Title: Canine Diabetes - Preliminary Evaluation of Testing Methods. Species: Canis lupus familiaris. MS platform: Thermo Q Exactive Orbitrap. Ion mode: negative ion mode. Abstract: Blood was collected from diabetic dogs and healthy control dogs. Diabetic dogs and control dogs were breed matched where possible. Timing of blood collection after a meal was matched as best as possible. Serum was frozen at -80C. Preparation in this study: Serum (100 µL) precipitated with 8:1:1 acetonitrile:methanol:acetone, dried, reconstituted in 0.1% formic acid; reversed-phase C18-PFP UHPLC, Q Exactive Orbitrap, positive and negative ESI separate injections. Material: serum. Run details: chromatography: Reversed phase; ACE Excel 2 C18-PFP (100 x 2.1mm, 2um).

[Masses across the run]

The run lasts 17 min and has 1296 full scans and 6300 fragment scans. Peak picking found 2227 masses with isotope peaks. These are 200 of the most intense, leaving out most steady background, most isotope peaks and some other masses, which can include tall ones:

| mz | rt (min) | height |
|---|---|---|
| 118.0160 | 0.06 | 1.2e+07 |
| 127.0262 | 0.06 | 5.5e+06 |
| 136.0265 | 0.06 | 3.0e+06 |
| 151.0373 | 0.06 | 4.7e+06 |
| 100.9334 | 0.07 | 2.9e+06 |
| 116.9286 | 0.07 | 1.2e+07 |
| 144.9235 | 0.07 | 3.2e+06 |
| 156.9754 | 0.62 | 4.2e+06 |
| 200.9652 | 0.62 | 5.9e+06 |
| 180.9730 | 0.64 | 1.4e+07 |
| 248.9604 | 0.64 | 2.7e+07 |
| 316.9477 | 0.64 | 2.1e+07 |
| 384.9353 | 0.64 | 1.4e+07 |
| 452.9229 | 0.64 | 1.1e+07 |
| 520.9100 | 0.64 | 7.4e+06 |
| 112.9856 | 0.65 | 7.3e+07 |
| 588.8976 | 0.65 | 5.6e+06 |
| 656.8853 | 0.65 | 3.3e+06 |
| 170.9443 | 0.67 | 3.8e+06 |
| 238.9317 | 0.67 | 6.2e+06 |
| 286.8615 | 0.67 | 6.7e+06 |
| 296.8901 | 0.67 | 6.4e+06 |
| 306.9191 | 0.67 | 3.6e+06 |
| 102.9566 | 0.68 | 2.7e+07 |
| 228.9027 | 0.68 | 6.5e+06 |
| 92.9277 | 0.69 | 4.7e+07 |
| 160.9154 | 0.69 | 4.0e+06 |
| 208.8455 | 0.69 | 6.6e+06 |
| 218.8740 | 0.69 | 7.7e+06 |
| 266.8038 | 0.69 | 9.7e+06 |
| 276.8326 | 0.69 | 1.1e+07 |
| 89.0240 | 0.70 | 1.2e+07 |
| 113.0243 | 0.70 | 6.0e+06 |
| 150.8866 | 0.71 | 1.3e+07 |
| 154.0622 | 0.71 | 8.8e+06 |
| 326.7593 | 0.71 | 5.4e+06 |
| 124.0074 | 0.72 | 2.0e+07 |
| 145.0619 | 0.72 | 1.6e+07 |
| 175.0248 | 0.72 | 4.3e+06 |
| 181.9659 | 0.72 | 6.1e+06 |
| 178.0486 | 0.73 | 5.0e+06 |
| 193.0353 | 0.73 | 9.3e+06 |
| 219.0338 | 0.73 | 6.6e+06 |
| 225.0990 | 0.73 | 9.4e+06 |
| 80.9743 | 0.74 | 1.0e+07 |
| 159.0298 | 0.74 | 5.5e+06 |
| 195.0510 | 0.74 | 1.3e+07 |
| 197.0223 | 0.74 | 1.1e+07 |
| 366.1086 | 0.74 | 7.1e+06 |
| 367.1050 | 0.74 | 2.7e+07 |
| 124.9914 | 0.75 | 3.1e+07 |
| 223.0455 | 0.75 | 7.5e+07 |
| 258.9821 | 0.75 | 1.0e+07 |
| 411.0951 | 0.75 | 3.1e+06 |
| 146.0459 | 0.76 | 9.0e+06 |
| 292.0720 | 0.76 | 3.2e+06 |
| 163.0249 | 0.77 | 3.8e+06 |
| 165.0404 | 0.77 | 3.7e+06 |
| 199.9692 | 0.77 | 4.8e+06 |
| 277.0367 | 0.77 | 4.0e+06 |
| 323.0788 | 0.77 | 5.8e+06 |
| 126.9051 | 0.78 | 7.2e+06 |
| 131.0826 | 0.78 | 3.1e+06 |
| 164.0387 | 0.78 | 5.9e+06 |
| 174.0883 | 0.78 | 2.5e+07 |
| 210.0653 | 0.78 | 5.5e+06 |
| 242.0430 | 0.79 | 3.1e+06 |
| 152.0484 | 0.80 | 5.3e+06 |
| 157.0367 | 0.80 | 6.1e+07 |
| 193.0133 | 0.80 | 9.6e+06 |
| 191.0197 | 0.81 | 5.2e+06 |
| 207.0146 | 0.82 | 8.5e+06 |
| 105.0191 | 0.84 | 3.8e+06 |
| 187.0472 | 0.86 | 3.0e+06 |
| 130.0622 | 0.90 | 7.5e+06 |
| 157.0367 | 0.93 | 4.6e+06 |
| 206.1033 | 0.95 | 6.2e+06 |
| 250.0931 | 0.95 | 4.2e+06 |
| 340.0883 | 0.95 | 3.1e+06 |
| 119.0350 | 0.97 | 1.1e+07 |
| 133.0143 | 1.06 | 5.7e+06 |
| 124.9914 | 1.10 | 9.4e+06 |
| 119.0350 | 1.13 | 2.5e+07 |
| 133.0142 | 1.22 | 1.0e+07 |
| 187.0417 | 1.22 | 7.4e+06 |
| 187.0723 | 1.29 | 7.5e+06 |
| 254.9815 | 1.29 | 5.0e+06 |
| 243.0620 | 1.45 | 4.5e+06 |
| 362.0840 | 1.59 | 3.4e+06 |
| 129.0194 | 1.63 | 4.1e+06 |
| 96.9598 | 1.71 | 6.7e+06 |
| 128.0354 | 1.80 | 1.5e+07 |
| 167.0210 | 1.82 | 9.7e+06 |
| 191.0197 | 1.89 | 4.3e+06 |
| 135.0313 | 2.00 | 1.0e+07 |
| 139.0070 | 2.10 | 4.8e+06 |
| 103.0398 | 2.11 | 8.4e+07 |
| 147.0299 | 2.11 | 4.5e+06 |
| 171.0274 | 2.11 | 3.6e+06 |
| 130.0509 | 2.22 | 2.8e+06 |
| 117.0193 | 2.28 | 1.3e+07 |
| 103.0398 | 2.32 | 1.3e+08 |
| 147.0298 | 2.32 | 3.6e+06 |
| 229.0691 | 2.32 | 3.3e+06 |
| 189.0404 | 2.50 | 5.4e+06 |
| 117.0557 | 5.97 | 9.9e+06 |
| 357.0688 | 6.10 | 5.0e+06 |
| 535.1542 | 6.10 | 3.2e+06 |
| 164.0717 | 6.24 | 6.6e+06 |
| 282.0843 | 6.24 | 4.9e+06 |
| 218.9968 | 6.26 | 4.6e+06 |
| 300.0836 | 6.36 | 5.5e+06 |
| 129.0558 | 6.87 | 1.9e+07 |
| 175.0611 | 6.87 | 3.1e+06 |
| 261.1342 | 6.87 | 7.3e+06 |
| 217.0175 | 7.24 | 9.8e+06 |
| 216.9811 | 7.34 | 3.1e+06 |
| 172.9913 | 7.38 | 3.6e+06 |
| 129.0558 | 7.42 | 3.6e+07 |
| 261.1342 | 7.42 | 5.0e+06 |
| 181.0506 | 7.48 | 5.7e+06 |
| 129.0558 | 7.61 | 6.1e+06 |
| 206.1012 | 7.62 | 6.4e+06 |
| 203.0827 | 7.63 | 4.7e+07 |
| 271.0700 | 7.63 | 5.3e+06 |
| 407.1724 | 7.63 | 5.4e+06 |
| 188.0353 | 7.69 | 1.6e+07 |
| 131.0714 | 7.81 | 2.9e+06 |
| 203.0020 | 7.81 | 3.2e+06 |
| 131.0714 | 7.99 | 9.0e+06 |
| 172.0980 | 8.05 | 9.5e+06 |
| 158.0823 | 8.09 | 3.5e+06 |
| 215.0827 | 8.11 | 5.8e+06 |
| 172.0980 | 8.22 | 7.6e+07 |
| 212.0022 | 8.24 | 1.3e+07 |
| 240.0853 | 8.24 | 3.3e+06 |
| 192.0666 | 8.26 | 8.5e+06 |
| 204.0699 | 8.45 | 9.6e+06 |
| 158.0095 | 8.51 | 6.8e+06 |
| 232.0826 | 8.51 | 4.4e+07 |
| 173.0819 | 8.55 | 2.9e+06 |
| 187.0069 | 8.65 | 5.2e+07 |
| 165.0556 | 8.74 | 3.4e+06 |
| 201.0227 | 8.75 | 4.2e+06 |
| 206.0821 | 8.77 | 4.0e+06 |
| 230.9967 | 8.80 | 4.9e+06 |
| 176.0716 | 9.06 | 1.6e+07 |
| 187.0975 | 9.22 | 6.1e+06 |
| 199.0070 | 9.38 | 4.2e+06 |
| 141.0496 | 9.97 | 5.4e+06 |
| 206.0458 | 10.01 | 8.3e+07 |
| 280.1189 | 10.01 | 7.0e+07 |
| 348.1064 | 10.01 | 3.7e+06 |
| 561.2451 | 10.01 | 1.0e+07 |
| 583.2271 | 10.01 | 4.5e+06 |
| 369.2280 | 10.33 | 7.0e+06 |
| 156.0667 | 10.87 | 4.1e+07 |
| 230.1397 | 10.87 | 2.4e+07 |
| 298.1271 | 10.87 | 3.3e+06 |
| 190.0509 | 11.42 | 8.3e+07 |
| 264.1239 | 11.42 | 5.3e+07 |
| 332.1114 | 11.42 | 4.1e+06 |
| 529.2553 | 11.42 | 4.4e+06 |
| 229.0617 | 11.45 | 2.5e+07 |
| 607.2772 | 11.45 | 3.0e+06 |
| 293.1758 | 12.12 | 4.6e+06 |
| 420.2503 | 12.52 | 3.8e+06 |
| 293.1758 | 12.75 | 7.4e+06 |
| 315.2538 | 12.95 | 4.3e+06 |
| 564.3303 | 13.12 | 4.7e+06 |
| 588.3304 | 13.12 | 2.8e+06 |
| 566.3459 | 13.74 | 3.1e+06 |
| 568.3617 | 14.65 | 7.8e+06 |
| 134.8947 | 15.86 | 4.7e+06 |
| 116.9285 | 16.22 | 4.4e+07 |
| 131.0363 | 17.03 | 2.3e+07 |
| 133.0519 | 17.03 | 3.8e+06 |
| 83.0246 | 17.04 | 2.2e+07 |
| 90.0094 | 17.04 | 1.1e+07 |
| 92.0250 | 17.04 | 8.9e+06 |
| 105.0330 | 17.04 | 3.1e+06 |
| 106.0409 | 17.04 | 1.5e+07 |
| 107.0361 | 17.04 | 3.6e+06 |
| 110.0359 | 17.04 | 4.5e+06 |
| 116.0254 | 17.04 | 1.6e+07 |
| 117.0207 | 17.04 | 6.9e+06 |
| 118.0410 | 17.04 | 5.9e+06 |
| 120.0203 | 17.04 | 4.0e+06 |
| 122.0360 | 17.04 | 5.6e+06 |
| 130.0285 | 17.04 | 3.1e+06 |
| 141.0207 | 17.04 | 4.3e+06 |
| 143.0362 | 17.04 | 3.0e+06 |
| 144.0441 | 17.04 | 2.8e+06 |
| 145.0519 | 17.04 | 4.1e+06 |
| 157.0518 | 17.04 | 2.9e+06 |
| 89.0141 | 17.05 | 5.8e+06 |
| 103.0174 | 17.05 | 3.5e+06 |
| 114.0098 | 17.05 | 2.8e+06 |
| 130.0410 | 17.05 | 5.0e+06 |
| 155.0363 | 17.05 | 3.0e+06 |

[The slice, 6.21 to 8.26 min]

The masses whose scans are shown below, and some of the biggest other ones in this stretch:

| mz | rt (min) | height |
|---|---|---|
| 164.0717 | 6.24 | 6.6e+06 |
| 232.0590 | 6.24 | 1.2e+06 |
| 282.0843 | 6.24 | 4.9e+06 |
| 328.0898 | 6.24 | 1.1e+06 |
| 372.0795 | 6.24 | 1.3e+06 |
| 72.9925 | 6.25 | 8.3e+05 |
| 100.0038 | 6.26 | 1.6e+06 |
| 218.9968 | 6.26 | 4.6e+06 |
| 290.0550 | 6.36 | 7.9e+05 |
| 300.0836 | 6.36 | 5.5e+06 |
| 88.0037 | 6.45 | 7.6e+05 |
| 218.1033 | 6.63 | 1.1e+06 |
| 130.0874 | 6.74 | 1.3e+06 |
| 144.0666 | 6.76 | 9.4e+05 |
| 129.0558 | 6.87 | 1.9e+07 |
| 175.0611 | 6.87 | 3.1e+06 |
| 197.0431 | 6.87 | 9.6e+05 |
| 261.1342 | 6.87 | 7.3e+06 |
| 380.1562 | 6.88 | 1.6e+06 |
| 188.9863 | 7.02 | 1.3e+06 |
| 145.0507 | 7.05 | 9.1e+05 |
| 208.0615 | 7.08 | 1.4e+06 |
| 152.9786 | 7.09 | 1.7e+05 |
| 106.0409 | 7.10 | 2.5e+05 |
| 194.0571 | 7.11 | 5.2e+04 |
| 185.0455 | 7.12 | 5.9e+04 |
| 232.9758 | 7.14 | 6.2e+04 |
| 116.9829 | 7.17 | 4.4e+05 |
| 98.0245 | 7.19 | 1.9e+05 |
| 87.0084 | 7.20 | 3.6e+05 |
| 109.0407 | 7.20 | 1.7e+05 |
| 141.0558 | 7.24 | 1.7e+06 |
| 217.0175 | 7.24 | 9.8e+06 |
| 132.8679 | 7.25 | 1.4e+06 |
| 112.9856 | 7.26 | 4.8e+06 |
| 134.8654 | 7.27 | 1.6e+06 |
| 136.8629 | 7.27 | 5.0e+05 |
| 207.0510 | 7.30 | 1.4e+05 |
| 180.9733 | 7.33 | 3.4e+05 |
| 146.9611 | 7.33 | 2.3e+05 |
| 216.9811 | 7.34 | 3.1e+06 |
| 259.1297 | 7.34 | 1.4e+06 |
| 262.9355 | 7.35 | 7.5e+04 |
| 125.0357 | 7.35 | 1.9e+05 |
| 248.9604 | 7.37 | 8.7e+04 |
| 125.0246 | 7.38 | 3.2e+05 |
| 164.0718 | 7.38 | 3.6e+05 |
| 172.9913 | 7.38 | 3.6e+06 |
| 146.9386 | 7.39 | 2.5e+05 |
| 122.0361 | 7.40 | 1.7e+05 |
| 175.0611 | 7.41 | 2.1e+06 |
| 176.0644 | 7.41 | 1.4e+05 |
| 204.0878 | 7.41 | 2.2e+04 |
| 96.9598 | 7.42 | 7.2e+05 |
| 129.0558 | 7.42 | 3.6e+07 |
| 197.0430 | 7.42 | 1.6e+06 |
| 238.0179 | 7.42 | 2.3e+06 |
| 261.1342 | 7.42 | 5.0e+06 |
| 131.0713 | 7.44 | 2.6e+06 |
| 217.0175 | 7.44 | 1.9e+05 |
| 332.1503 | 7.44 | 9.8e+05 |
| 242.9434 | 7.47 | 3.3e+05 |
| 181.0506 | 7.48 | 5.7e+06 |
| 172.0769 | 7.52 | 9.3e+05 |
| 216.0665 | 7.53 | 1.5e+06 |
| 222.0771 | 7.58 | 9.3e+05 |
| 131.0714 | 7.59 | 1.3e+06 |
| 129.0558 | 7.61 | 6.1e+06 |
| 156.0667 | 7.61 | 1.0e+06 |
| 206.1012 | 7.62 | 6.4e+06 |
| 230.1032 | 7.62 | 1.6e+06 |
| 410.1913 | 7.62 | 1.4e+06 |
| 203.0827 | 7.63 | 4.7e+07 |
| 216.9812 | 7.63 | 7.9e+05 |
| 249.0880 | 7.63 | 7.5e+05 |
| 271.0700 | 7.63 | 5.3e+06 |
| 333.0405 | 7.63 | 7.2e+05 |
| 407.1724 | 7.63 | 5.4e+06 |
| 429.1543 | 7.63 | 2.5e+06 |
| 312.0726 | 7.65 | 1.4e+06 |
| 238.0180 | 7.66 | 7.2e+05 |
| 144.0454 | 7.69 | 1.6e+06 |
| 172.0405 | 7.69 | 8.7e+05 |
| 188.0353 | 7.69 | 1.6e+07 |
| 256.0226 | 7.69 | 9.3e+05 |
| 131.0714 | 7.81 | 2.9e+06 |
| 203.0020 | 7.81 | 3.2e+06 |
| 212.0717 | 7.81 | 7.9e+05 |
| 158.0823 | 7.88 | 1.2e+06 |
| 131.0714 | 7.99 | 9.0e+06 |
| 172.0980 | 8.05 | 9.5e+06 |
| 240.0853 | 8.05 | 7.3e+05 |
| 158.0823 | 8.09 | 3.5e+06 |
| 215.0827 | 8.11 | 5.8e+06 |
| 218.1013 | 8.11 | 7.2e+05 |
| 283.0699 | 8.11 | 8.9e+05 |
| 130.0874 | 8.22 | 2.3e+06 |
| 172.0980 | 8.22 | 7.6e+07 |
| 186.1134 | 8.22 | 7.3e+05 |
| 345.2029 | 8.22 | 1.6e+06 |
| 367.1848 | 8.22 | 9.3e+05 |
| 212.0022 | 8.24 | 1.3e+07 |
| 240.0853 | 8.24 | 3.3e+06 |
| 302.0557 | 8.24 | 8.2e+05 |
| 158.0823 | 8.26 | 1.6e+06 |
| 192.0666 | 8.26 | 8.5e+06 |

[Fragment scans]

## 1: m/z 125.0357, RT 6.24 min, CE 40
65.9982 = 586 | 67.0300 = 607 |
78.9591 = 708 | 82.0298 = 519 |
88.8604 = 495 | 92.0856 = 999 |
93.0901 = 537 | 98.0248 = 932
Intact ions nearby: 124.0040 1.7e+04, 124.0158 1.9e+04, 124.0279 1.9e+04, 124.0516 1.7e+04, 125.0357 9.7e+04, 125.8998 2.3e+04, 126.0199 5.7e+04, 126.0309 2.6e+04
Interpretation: C5H5N2O2-; most likely C5H6N2O2 as [M-H]-. No structure assigned.

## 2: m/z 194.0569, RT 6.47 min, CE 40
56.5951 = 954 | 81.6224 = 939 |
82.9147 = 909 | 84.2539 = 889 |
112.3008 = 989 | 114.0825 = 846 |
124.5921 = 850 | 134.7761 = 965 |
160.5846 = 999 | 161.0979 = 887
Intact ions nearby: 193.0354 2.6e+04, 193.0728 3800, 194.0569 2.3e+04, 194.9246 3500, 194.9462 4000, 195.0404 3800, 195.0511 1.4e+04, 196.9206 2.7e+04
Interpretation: Tentative composition C8H8N3O3-. Another ion of the same compound would help confirm this. Some main peaks are unassigned, so the spectrum may be mixed.

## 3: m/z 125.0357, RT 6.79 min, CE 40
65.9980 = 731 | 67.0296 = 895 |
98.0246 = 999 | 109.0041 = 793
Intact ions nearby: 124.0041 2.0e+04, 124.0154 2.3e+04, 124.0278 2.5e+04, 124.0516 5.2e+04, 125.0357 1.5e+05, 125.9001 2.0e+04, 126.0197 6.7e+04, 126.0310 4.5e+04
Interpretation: C5H5N2O2-; most likely C5H6N2O2 as [M-H]-. No structure assigned. Confidence 0.91.
Peaks:
- 65.9980 C3NO- loss of C2H5NO
- 67.0296 C3H3N2- loss of C2H2O2
- 98.0246 C4H4NO2- loss of HCN
- 109.0041 C4HN2O2- loss of CH4
Possible structures for C5H6N2O2 [M-H]- (probability):
- 4-hydroxy-1-methylpyrazole-5-carbaldehyde, Cn1ncc(O)c1C=O: 0.09
- 6-hydroxy-4-methyl-4H-pyridazin-3-one, CC1C=C(O)N=NC1=O: 0.03
- other: 0.88

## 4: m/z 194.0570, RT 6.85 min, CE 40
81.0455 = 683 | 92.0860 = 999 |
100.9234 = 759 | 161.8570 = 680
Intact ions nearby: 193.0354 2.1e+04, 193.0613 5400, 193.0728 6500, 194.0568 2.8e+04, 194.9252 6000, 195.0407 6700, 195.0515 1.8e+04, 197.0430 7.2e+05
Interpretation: Tentative composition C8H8N3O3-. Some main peaks are unassigned, so the spectrum may be mixed.

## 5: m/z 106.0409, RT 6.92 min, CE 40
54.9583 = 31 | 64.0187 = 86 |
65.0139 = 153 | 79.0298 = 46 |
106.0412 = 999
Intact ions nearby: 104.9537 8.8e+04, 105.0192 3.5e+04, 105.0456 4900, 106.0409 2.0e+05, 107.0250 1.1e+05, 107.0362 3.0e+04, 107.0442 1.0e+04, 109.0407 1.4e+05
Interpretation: C5H4N3-; most likely C5H5N3 as [M-H]-. No structure assigned. Confidence 0.95.
Peaks:
- 64.0187 C4H2N- loss of CH2N2
- 65.0139 C3HN2- loss of C2H3N
- 79.0298 C4H3N2- loss of HCN
- 106.0412 C5H4N3- (precursor)

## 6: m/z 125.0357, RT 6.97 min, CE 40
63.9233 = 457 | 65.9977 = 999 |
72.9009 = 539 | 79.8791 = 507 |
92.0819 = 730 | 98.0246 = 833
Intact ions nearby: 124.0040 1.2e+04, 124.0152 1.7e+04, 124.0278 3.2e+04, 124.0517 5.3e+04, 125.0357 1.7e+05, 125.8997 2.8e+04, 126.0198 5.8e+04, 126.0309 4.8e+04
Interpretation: Tentative composition C5H5N2O2-.

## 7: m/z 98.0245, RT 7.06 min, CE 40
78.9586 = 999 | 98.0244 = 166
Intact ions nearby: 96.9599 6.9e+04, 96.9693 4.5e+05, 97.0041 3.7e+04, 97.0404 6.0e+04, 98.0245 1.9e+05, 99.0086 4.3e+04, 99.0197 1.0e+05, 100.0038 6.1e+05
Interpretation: The ion is C4H4NO2-. May be an in-source fragment. Some main peaks are unassigned, so the spectrum may be mixed.

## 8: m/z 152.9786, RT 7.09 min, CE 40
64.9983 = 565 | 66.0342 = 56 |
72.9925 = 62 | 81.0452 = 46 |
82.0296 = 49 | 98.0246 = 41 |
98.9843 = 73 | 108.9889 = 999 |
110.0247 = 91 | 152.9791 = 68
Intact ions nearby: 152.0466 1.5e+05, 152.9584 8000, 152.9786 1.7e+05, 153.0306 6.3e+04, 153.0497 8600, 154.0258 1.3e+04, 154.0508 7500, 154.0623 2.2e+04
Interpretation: Likely inorganic or metal-containing ion. A better scan would help confirm this. Confidence 0.77.

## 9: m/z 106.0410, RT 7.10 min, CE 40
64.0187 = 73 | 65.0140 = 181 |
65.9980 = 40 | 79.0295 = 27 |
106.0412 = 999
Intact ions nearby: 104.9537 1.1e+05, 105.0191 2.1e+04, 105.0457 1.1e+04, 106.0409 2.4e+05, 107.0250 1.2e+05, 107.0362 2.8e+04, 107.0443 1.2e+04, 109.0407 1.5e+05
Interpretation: C5H4N3-; most likely C5H5N3 as [M-H]-. No structure assigned. Confidence 0.95.
Peaks:
- 64.0187 C4H2N- loss of CH2N2
- 65.0140 C3HN2- loss of C2H3N
- 79.0295 C4H3N2- loss of HCN
- 106.0412 C5H4N3- (precursor)

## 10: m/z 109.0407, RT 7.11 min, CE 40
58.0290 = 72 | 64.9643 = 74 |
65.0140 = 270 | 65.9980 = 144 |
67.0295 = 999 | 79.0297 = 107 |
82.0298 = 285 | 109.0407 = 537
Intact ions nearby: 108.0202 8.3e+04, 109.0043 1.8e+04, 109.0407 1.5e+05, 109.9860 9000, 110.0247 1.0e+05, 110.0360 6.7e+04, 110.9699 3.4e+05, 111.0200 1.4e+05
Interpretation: C5H5N2O-; most likely C5H6N2O as [M-H]-. No structure assigned. Confidence 0.98.
Peaks:
- 65.0140 C3HN2- loss of C2H4O
- 65.9980 C3NO- loss of C2H5N
- 67.0295 C3H3N2- loss of C2H2O
- 79.0297 C4H3N2- loss of CH2O
- 82.0298 C4H4NO- loss of HCN
- 109.0407 C5H5N2O- (precursor)
Possible structures for C5H6N2O [M-H]- (probability):
- N-[(Z)-2-cyanoethenyl]acetamide, CC(=O)NC=CC#N: 0.26
- N-(1-cyanoethenyl)acetamide, C=C(C#N)NC(C)=O: 0.08
- 1-acetylaziridine-2-carbonitrile, CC(=O)N1CC1C#N: 0.04
- 2-(2,5-dihydro-1,2-oxazol-3-yl)acetonitrile, N#CCC1=CCON1: 0.03
- other: 0.59

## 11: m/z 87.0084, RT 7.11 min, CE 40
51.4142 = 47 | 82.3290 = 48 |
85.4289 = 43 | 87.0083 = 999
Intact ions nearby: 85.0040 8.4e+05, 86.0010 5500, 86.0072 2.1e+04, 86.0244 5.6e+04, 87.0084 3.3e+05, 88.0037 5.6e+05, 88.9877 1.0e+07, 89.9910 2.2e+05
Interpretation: The ion is C3H3O3-. May be an in-source fragment.

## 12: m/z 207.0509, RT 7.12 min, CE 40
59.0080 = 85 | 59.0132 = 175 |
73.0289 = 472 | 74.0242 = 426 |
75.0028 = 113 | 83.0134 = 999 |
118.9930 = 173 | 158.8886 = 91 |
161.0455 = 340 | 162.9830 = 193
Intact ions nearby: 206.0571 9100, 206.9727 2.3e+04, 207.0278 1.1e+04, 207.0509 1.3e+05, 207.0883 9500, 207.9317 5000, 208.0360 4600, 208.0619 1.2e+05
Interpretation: The ion is C7H11O7-. A better scan would help confirm this. Confidence 0.97.
Peaks:
- 59.0132 C2H3O2-
- 73.0289 C3H5O2-
- 83.0134 C4H3O2-
- 161.0455 C6H9O5- loss of CH2O2

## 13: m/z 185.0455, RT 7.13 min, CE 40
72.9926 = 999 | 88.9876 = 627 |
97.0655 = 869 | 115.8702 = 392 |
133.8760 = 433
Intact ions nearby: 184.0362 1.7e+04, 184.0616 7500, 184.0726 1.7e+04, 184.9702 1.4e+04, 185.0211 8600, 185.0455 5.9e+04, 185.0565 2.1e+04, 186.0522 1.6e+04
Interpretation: C8H9O5-; most likely C8H10O5 as [M-H]-. No structure assigned. Confidence 0.74.
Peaks:
- 72.9926 C2HO3-
- 88.9876 C2HO4- loss of C6H8O
- 97.0655 C6H9O- loss of C2O4
Possible structures for C8H10O5 [M-H]- (probability):
- 2-hydroxy-3-(2-methylidenecyclopropyl)butanedioic acid, C=C1CC1C(C(=O)O)C(O)C(=O)O: 0.15
- other: 0.85

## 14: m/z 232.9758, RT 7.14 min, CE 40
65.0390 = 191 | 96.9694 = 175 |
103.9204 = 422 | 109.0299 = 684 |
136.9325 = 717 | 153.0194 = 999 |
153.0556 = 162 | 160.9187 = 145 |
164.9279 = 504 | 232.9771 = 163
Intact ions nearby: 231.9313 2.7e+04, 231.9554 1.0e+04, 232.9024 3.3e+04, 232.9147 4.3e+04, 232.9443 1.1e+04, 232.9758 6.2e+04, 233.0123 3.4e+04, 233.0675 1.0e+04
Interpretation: C7H5O7S-; most likely C7H6O7S as [M-H]-. No structure assigned. Some main peaks are unassigned, so the spectrum may be mixed. The spectrum may be mixed.

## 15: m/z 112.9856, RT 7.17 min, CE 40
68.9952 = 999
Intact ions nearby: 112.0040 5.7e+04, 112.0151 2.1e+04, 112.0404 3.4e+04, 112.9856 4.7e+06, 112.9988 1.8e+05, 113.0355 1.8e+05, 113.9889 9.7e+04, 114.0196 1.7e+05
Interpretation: Likely Trifluoroacetic acid, O=C(O)C(F)(F)F (C2HF3O2, [M-H]-). Confidence 0.81.
Peaks:
- 68.9952 CF3- loss of CO2
Possible structures for C2HF3O2 [M-H]- (probability):
- Trifluoroacetic acid, O=C(O)C(F)(F)F: 0.81
- other: 0.19

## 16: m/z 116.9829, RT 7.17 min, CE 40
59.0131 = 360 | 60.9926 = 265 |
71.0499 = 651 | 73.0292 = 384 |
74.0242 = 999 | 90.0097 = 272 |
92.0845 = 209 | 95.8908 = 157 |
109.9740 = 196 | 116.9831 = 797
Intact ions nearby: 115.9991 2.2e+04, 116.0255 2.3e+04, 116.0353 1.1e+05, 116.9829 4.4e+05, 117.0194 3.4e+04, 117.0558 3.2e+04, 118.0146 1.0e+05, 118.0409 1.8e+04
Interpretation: The ion is C3HO5-. May be an in-source fragment. Some main peaks are unassigned, so the spectrum may be mixed.

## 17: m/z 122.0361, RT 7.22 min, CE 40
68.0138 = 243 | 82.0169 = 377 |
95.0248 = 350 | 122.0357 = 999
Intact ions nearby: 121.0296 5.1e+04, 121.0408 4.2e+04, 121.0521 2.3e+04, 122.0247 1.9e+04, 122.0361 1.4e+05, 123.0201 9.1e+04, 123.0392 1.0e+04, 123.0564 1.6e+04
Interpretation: C5H4N3O-; most likely C5H5N3O as [M-H]-. No structure assigned. Confidence 0.91.
Peaks:
- 68.0138 C3H2NO- loss of C2H2N2
- 82.0169 C3H2N2O-•
- 95.0248 C4H3N2O- loss of HCN
- 122.0357 C5H4N3O- (precursor)

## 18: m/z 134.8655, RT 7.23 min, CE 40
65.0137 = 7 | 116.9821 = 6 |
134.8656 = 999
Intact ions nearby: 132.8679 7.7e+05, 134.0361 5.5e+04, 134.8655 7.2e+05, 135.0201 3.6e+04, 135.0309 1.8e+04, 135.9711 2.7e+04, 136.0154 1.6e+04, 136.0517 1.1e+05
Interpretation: Likely inorganic or metal-containing ion. A better scan would help confirm this. Confidence 0.78.

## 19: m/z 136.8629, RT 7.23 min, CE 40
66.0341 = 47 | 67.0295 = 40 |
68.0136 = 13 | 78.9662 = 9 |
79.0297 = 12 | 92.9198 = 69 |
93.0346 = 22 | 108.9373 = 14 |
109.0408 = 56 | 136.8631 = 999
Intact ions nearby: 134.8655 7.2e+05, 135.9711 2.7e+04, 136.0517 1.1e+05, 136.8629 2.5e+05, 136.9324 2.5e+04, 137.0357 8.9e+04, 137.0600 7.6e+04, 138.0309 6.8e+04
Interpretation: Not annotated.

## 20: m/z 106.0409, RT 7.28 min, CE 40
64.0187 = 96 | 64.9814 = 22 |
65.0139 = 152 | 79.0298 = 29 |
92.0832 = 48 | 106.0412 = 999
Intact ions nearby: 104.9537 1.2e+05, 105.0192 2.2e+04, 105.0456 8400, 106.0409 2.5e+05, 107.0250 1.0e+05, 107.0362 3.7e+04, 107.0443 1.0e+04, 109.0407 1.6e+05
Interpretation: C5H4N3-; most likely C5H5N3 as [M-H]-. No structure assigned. Confidence 0.97.
Peaks:
- 64.0187 C4H2N- loss of CH2N2
- 65.0139 C3HN2- loss of C2H3N
- 79.0298 C4H3N2- loss of HCN
- 106.0412 C5H4N3- (precursor)
Possible structures for C5H5N3 [M-H]- (probability):
- 2-(1-aminoethylidene)propanedinitrile, CC(N)=C(C#N)C#N: 0.06
- CC(CC#N)=NC#N (in silico): 0.05
- other: 0.89

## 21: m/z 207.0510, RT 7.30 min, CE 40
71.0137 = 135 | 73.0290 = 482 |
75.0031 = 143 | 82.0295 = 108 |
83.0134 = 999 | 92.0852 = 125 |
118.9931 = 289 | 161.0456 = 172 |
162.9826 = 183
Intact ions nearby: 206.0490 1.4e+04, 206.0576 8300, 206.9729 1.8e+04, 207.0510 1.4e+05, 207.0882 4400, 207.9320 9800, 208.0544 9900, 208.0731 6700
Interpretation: The ion is C7H11O7-. Confidence 1.00.
Peaks:
- 71.0137 C3H3O2-
- 73.0290 C3H5O2-
- 83.0134 C4H3O2-
- 161.0456 C6H9O5- loss of CH2O2

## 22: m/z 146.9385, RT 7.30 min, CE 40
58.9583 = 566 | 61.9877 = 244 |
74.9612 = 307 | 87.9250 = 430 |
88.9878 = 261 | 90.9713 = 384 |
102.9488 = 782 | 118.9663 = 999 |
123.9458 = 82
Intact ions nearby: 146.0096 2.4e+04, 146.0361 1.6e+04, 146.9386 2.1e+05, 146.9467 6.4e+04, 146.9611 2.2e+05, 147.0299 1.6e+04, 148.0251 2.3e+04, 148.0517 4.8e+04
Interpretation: Likely inorganic or metal-containing ion. Confidence 0.80. The spectrum may be mixed.

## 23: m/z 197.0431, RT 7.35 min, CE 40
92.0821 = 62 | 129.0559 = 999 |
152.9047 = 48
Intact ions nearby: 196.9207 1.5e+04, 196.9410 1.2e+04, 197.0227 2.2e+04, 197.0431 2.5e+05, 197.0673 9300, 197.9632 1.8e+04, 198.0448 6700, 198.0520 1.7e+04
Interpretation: Likely 2-Isopropylmalic acid, CC(C)C(O)(CC(=O)O)C(=O)O (C7H12O5, [M+Na-2H]-). Another ion of the same compound would help confirm this. Confidence 0.78.
Peaks:
- 129.0559 C6H9O3- loss of CHNaO2

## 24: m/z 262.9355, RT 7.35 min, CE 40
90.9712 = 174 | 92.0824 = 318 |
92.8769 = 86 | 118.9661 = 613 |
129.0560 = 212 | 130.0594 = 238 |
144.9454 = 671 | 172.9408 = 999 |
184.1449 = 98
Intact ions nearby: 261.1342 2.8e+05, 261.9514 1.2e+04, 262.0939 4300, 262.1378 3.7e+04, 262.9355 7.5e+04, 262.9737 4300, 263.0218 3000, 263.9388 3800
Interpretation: Likely inorganic or metal-containing ion. Confidence 0.80.

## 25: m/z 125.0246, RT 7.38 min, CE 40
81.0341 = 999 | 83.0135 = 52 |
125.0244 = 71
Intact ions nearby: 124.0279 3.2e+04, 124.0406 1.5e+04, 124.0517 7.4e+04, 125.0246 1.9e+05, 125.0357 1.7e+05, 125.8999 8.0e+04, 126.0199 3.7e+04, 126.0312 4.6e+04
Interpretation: C6H5O3-; most likely C6H6O3 as [M-H]-. No structure assigned. Confidence 0.83.
Peaks:
- 81.0341 C5H5O- loss of CO2
- 83.0135 C4H3O2- loss of C2H2O
- 125.0244 C6H5O3- (precursor)
Possible structures for C6H6O3 [M-H]- (probability):
- 4-Hydroxy-6-methyl-2-pyrone, Cc1cc(O)cc(=O)o1: 0.15
- 4-hydroxy-5-methylpyran-2-one, Cc1coc(=O)cc1O: 0.03
- other: 0.82

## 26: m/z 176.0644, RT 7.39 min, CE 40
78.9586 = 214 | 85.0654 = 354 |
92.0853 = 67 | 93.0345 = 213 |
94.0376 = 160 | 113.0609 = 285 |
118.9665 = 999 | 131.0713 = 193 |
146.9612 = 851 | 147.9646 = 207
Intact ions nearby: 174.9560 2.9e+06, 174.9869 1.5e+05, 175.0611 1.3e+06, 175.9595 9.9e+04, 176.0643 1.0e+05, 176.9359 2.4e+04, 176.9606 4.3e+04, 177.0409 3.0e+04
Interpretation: The ion is C7H11O5-. The selected precursor is its M+1 isotope peak. The spectrum may be mixed.

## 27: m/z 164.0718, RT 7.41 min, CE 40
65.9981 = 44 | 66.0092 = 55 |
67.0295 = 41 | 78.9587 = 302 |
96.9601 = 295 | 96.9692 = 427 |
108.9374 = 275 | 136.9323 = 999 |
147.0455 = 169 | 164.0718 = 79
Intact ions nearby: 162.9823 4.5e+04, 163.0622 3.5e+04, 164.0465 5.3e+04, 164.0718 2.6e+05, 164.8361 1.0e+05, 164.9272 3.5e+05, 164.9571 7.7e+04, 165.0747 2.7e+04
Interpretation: The ion is C9H10NO2-. Some main peaks are unassigned, so the spectrum may be mixed.

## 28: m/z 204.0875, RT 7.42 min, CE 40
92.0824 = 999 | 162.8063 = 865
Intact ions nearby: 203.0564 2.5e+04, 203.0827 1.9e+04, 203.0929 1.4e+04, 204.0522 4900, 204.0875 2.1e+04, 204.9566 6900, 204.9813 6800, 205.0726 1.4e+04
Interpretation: The ion is C8H14NO5-. Another ion of the same compound would help confirm this. Some main peaks are unassigned, so the spectrum may be mixed.

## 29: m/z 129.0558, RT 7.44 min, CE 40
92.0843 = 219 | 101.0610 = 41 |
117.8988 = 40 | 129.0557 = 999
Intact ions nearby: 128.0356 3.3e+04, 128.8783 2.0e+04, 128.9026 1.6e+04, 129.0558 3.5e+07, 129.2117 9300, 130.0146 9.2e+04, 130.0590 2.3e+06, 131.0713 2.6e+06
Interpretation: C6H9O3-; most likely C6H10O3 as [M-H]-. No structure assigned.

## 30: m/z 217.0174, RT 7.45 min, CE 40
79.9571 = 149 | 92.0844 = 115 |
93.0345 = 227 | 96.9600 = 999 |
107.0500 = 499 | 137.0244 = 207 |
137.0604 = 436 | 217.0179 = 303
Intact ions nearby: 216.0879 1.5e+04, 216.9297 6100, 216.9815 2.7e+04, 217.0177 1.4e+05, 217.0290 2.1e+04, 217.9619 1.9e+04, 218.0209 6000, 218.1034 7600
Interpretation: C8H9O5S-; most likely C8H10O5S as [M-H]-. No structure assigned. Confidence 0.97.
Peaks:
- 93.0345 C6H5O-
- 96.9600 HO4S-
- 107.0500 C7H7O-
- 137.0244 C7H5O3- loss of CH4O2S
- 137.0604 C8H9O2- loss of SO3
- 217.0179 C8H9O5S- (precursor)

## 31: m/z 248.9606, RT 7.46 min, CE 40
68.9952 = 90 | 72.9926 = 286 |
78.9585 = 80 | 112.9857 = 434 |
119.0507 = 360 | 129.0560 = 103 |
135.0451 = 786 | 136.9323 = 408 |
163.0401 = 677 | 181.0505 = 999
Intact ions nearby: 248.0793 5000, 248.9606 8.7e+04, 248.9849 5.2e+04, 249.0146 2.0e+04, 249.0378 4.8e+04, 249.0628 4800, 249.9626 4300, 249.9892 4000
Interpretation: Likely inorganic or metal-containing ion. A better scan would help confirm this. Confidence 0.78. The spectrum may be mixed.

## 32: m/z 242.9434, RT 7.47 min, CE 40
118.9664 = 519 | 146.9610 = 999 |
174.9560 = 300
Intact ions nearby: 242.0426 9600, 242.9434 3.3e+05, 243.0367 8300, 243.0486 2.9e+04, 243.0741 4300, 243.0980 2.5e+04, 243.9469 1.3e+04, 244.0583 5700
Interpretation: Likely inorganic or metal-containing ion. Confidence 0.80.

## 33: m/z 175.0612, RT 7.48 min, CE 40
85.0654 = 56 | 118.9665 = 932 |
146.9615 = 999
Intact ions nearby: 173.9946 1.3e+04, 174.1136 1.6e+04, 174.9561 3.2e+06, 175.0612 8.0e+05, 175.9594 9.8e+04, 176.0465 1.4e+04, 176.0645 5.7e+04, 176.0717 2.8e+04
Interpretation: Appears at about the same time as scan 23, and together they fit one molecule, C7H12O5, as [M+Na-2H]- there and [M-H]- here. That would make the ion C7H11O5-.

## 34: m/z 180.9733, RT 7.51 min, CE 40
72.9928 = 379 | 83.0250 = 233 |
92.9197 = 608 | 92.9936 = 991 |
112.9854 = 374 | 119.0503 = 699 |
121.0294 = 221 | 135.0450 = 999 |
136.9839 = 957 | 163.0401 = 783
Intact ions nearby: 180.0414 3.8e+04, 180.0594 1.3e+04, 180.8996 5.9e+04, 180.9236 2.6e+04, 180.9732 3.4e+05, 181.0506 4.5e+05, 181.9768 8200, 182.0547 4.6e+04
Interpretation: Neutral losses: CO2 to 136.9839. The spectrum may be mixed.

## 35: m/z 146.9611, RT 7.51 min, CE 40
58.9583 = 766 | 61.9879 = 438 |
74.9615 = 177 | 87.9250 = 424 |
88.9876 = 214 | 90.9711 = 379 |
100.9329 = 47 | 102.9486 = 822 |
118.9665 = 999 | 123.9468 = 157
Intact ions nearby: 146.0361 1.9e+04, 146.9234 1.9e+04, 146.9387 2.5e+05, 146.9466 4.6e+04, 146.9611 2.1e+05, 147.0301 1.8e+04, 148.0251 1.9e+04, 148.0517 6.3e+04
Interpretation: Likely inorganic or metal-containing ion. Confidence 0.80. The spectrum may be mixed.

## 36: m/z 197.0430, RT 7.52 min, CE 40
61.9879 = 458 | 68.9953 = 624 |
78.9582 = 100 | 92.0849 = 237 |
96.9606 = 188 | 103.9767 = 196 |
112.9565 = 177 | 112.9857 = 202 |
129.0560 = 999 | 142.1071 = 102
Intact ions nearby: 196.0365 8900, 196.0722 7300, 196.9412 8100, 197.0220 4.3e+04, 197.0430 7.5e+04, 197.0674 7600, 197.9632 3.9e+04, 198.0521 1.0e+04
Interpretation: Elutes with scan 29, and together they fit one molecule, C6H10O3, as [M-H]- there and [M-H+HCOONa]- here. The ion is then C7H10NaO5-.
Peaks:
- 68.9953 CH2NaO2-
- 112.9857 C2H2NaO4- loss of C5H8O
- 129.0560 C6H9O3- loss of CHNaO2

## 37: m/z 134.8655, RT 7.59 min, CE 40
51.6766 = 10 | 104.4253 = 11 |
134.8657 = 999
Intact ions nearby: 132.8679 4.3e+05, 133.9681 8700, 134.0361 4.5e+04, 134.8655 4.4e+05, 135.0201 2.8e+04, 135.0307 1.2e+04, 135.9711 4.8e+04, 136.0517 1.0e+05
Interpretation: Likely inorganic or metal-containing ion. A better scan would help confirm this. Confidence 0.78.

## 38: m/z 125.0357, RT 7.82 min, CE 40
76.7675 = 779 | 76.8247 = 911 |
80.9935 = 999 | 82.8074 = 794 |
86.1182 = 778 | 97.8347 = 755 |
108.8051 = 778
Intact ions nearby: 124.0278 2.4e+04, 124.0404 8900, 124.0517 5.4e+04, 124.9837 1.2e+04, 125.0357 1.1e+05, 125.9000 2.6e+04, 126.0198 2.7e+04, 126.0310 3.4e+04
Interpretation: The ion is C5H5N2O2-. A better scan would help confirm this. Some main peaks are unassigned, so the spectrum may be mixed.

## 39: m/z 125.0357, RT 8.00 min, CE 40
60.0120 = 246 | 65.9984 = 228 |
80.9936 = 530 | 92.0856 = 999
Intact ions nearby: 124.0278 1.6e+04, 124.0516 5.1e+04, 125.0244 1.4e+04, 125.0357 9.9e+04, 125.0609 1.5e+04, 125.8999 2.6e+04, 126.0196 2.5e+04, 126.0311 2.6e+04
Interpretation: Tentative composition C5H5N2O2-. Some main peaks are unassigned, so the spectrum may be mixed.

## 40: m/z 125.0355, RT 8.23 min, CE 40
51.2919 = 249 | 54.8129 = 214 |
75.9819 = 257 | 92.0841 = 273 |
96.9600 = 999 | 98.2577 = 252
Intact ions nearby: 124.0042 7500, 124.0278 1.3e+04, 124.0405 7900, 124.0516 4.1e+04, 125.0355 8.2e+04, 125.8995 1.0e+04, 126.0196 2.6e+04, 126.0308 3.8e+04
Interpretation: Tentative composition C5H5N2O2-. Some main peaks are unassigned, so the spectrum may be mixed.

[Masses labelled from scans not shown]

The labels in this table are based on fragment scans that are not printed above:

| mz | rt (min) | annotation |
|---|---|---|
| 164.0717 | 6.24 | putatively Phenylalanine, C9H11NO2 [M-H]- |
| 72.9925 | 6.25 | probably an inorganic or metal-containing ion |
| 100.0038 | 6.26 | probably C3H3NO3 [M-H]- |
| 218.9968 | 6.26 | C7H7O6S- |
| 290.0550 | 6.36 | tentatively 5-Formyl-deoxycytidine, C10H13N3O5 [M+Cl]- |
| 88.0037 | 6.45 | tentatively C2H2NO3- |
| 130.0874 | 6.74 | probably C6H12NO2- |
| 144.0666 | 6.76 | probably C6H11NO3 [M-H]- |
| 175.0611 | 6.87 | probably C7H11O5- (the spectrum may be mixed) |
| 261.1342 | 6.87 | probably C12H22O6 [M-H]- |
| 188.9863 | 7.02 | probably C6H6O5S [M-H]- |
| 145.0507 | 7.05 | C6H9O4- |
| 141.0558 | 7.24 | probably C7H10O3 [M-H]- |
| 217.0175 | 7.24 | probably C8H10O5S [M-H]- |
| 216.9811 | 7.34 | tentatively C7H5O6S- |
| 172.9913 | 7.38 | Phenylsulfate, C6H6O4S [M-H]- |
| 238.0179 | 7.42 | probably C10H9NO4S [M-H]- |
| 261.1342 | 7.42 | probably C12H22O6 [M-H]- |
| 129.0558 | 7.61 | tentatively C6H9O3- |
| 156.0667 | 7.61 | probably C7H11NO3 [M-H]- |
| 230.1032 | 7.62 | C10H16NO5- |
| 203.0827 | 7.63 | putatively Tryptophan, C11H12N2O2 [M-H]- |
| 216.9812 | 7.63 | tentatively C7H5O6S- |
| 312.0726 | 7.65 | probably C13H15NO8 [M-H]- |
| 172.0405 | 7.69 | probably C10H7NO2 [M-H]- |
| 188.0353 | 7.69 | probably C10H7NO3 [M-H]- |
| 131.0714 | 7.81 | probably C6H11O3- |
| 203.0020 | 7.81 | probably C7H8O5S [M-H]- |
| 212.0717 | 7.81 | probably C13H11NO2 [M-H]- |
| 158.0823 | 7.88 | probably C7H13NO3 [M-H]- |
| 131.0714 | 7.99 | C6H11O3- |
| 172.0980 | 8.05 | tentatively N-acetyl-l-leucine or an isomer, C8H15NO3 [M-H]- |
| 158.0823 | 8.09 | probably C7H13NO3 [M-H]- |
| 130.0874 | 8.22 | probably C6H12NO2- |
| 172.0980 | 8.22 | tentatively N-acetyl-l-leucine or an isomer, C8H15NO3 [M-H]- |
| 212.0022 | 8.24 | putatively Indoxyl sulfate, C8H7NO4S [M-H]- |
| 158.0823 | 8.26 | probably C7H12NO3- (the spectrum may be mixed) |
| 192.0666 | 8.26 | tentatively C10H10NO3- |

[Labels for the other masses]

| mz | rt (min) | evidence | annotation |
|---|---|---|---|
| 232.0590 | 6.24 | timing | probably [M-H+HCOONa]- of the molecule that gives 164.0717 (putatively Phenylalanine) |
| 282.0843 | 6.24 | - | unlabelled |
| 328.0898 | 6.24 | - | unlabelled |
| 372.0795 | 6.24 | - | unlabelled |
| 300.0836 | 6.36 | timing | probably [M+HCOO]- of the molecule that gives 290.0550 (tentatively 5-Formyl-deoxycytidine) |
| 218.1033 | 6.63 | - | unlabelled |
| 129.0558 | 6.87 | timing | probably [M-H]- of the molecule that gives 175.0611 (C6H10O3) |
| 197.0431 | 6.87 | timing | probably [M-H+HCOONa]- of the molecule that gives 175.0611 (C6H10O3) |
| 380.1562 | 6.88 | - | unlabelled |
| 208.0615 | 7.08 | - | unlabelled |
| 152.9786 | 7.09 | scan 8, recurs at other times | probably an inorganic or metal-containing ion (perhaps background, or a peak's tail) |
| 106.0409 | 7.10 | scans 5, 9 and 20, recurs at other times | probably C5H5N3 [M-H]- (perhaps background, or a peak's tail) |
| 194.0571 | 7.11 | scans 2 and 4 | tentatively C8H8N3O3- (the spectrum may be mixed) |
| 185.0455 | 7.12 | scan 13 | probably C8H10O5 [M-H]- |
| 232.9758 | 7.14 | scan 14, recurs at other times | probably C7H6O7S [M-H]- (the spectrum may be mixed) (perhaps background, or a peak's tail) |
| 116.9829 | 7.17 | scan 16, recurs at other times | probably C3HO5- (the spectrum may be mixed) (perhaps background, or a peak's tail) |
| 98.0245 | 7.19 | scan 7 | probably C4H4NO2- (the spectrum may be mixed) |
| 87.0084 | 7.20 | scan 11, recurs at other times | probably C3H3O3- (perhaps background, or a peak's tail) |
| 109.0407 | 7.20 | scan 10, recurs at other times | probably C5H6N2O [M-H]- (perhaps background, or a peak's tail) |
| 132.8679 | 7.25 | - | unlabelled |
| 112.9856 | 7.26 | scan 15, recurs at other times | likely Trifluoroacetic acid, C2HF3O2 [M-H]-, usually a lab contaminant (perhaps background, or a peak's tail) |
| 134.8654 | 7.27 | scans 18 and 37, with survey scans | probably an isotope peak of 132.8679 |
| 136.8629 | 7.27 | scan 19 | unlabelled |
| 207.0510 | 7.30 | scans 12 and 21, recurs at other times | probably C7H11O7- (perhaps background, or a peak's tail) |
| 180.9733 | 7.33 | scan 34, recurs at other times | unlabelled (perhaps background, or a peak's tail) |
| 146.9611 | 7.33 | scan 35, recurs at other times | probably an inorganic or metal-containing ion (perhaps background, or a peak's tail) |
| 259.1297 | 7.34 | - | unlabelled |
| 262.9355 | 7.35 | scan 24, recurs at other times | probably an inorganic or metal-containing ion (perhaps background, or a peak's tail) |
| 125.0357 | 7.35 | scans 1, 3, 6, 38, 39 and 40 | probably C5H6N2O2 [M-H]- |
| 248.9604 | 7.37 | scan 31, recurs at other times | probably an inorganic or metal-containing ion (perhaps background, or a peak's tail) |
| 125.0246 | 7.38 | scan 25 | probably C6H6O3 [M-H]- |
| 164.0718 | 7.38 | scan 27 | probably C9H10NO2- (the spectrum may be mixed) |
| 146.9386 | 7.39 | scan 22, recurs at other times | probably an inorganic or metal-containing ion (perhaps background, or a peak's tail) |
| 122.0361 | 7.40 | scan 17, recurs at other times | probably C5H5N3O [M-H]- (perhaps background, or a peak's tail) |
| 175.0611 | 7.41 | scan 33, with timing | probably [M-H]- of the molecule that gives 197.0430 (likely 2-Isopropylmalic acid) |
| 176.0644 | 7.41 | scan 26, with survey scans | probably an isotope peak of 175.0611 |
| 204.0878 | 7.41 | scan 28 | probably C8H14NO5- (the spectrum may be mixed) |
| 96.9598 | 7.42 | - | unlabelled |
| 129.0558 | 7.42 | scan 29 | probably C6H10O3 [M-H]- |
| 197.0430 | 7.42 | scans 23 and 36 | likely 2-Isopropylmalic acid, C7H12O5 [M+Na-2H]- |
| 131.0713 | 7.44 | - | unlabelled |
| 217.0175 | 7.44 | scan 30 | probably C8H10O5S [M-H]- |
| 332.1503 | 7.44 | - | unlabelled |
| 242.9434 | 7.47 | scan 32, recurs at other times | probably an inorganic or metal-containing ion (perhaps background, or a peak's tail) |
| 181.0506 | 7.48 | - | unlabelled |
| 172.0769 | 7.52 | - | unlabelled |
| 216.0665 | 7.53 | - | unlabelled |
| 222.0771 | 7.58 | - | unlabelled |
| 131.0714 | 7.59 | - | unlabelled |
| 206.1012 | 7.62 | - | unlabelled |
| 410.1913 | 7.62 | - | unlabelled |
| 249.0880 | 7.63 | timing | probably [M+HCOO]- of the molecule that gives 203.0827 (putatively Tryptophan) |
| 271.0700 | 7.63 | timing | probably [M-H+HCOONa]- of the molecule that gives 203.0827 (putatively Tryptophan) |
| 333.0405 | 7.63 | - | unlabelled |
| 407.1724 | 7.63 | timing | probably [2M-H]- of the molecule that gives 203.0827 (putatively Tryptophan) |
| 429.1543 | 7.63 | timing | probably [2M+Na-2H]- of the molecule that gives 203.0827 (putatively Tryptophan) |
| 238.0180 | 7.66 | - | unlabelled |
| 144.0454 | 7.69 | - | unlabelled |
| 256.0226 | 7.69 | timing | probably [M-H+HCOONa]- of the molecule that gives 188.0353 (C10H7NO3) |
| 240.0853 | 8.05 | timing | probably [M-H+HCOONa]- of the molecule that gives 172.0980 (tentatively N-acetyl-l-leucine or an isomer) |
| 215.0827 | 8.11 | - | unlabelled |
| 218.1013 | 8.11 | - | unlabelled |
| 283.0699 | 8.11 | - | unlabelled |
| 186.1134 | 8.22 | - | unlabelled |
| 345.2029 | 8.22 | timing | probably [2M-H]- of the molecule that gives 172.0980 (tentatively N-acetyl-l-leucine or an isomer) |
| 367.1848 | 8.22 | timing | probably [2M+Na-2H]- of the molecule that gives 172.0980 (tentatively N-acetyl-l-leucine or an isomer) |
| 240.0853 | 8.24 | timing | probably [M-H+HCOONa]- of the molecule that gives 172.0980 (tentatively N-acetyl-l-leucine or an isomer) |
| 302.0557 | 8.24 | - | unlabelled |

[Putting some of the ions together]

- At 6.24 min, 2 masses probably come from one molecule, putatively Phenylalanine (C9H11NO2): 164.0717 [M-H]- and 232.0590 [M-H+HCOONa]-.
- At 6.36 min, 2 masses probably come from one molecule, tentatively 5-Formyl-deoxycytidine (C10H13N3O5): 290.0550 [M+Cl]- and 300.0836 [M+HCOO]-.
- At 6.87 min, 3 masses probably come from one molecule, C6H10O3: 175.0611 [M+HCOO]-, 129.0558 [M-H]- and 197.0431 [M-H+HCOONa]-.
- At 7.42 min, 2 masses probably come from one molecule, likely 2-Isopropylmalic acid (C7H12O5): 197.0430 [M+Na-2H]- and 175.0611 [M-H]-.
- At 7.63 min, 5 masses probably come from one molecule, putatively Tryptophan (C11H12N2O2): 203.0827 [M-H]-, 249.0880 [M+HCOO]-, 271.0700 [M-H+HCOONa]-, 407.1724 [2M-H]- and 429.1543 [2M+Na-2H]-.
- At 7.69 min, 2 masses probably come from one molecule, C10H7NO3: 188.0353 [M-H]- and 256.0226 [M-H+HCOONa]-.
- At 8.05 min, 2 masses probably come from one molecule, tentatively N-acetyl-l-leucine or an isomer (C8H15NO3): 172.0980 [M-H]- and 240.0853 [M-H+HCOONa]-.
- At 8.22 min, 4 masses probably come from one molecule, tentatively N-acetyl-l-leucine or an isomer (C8H15NO3): 172.0980 [M-H]-, 240.0853 [M-H+HCOONa]-, 345.2029 [2M-H]- and 367.1848 [2M+Na-2H]-.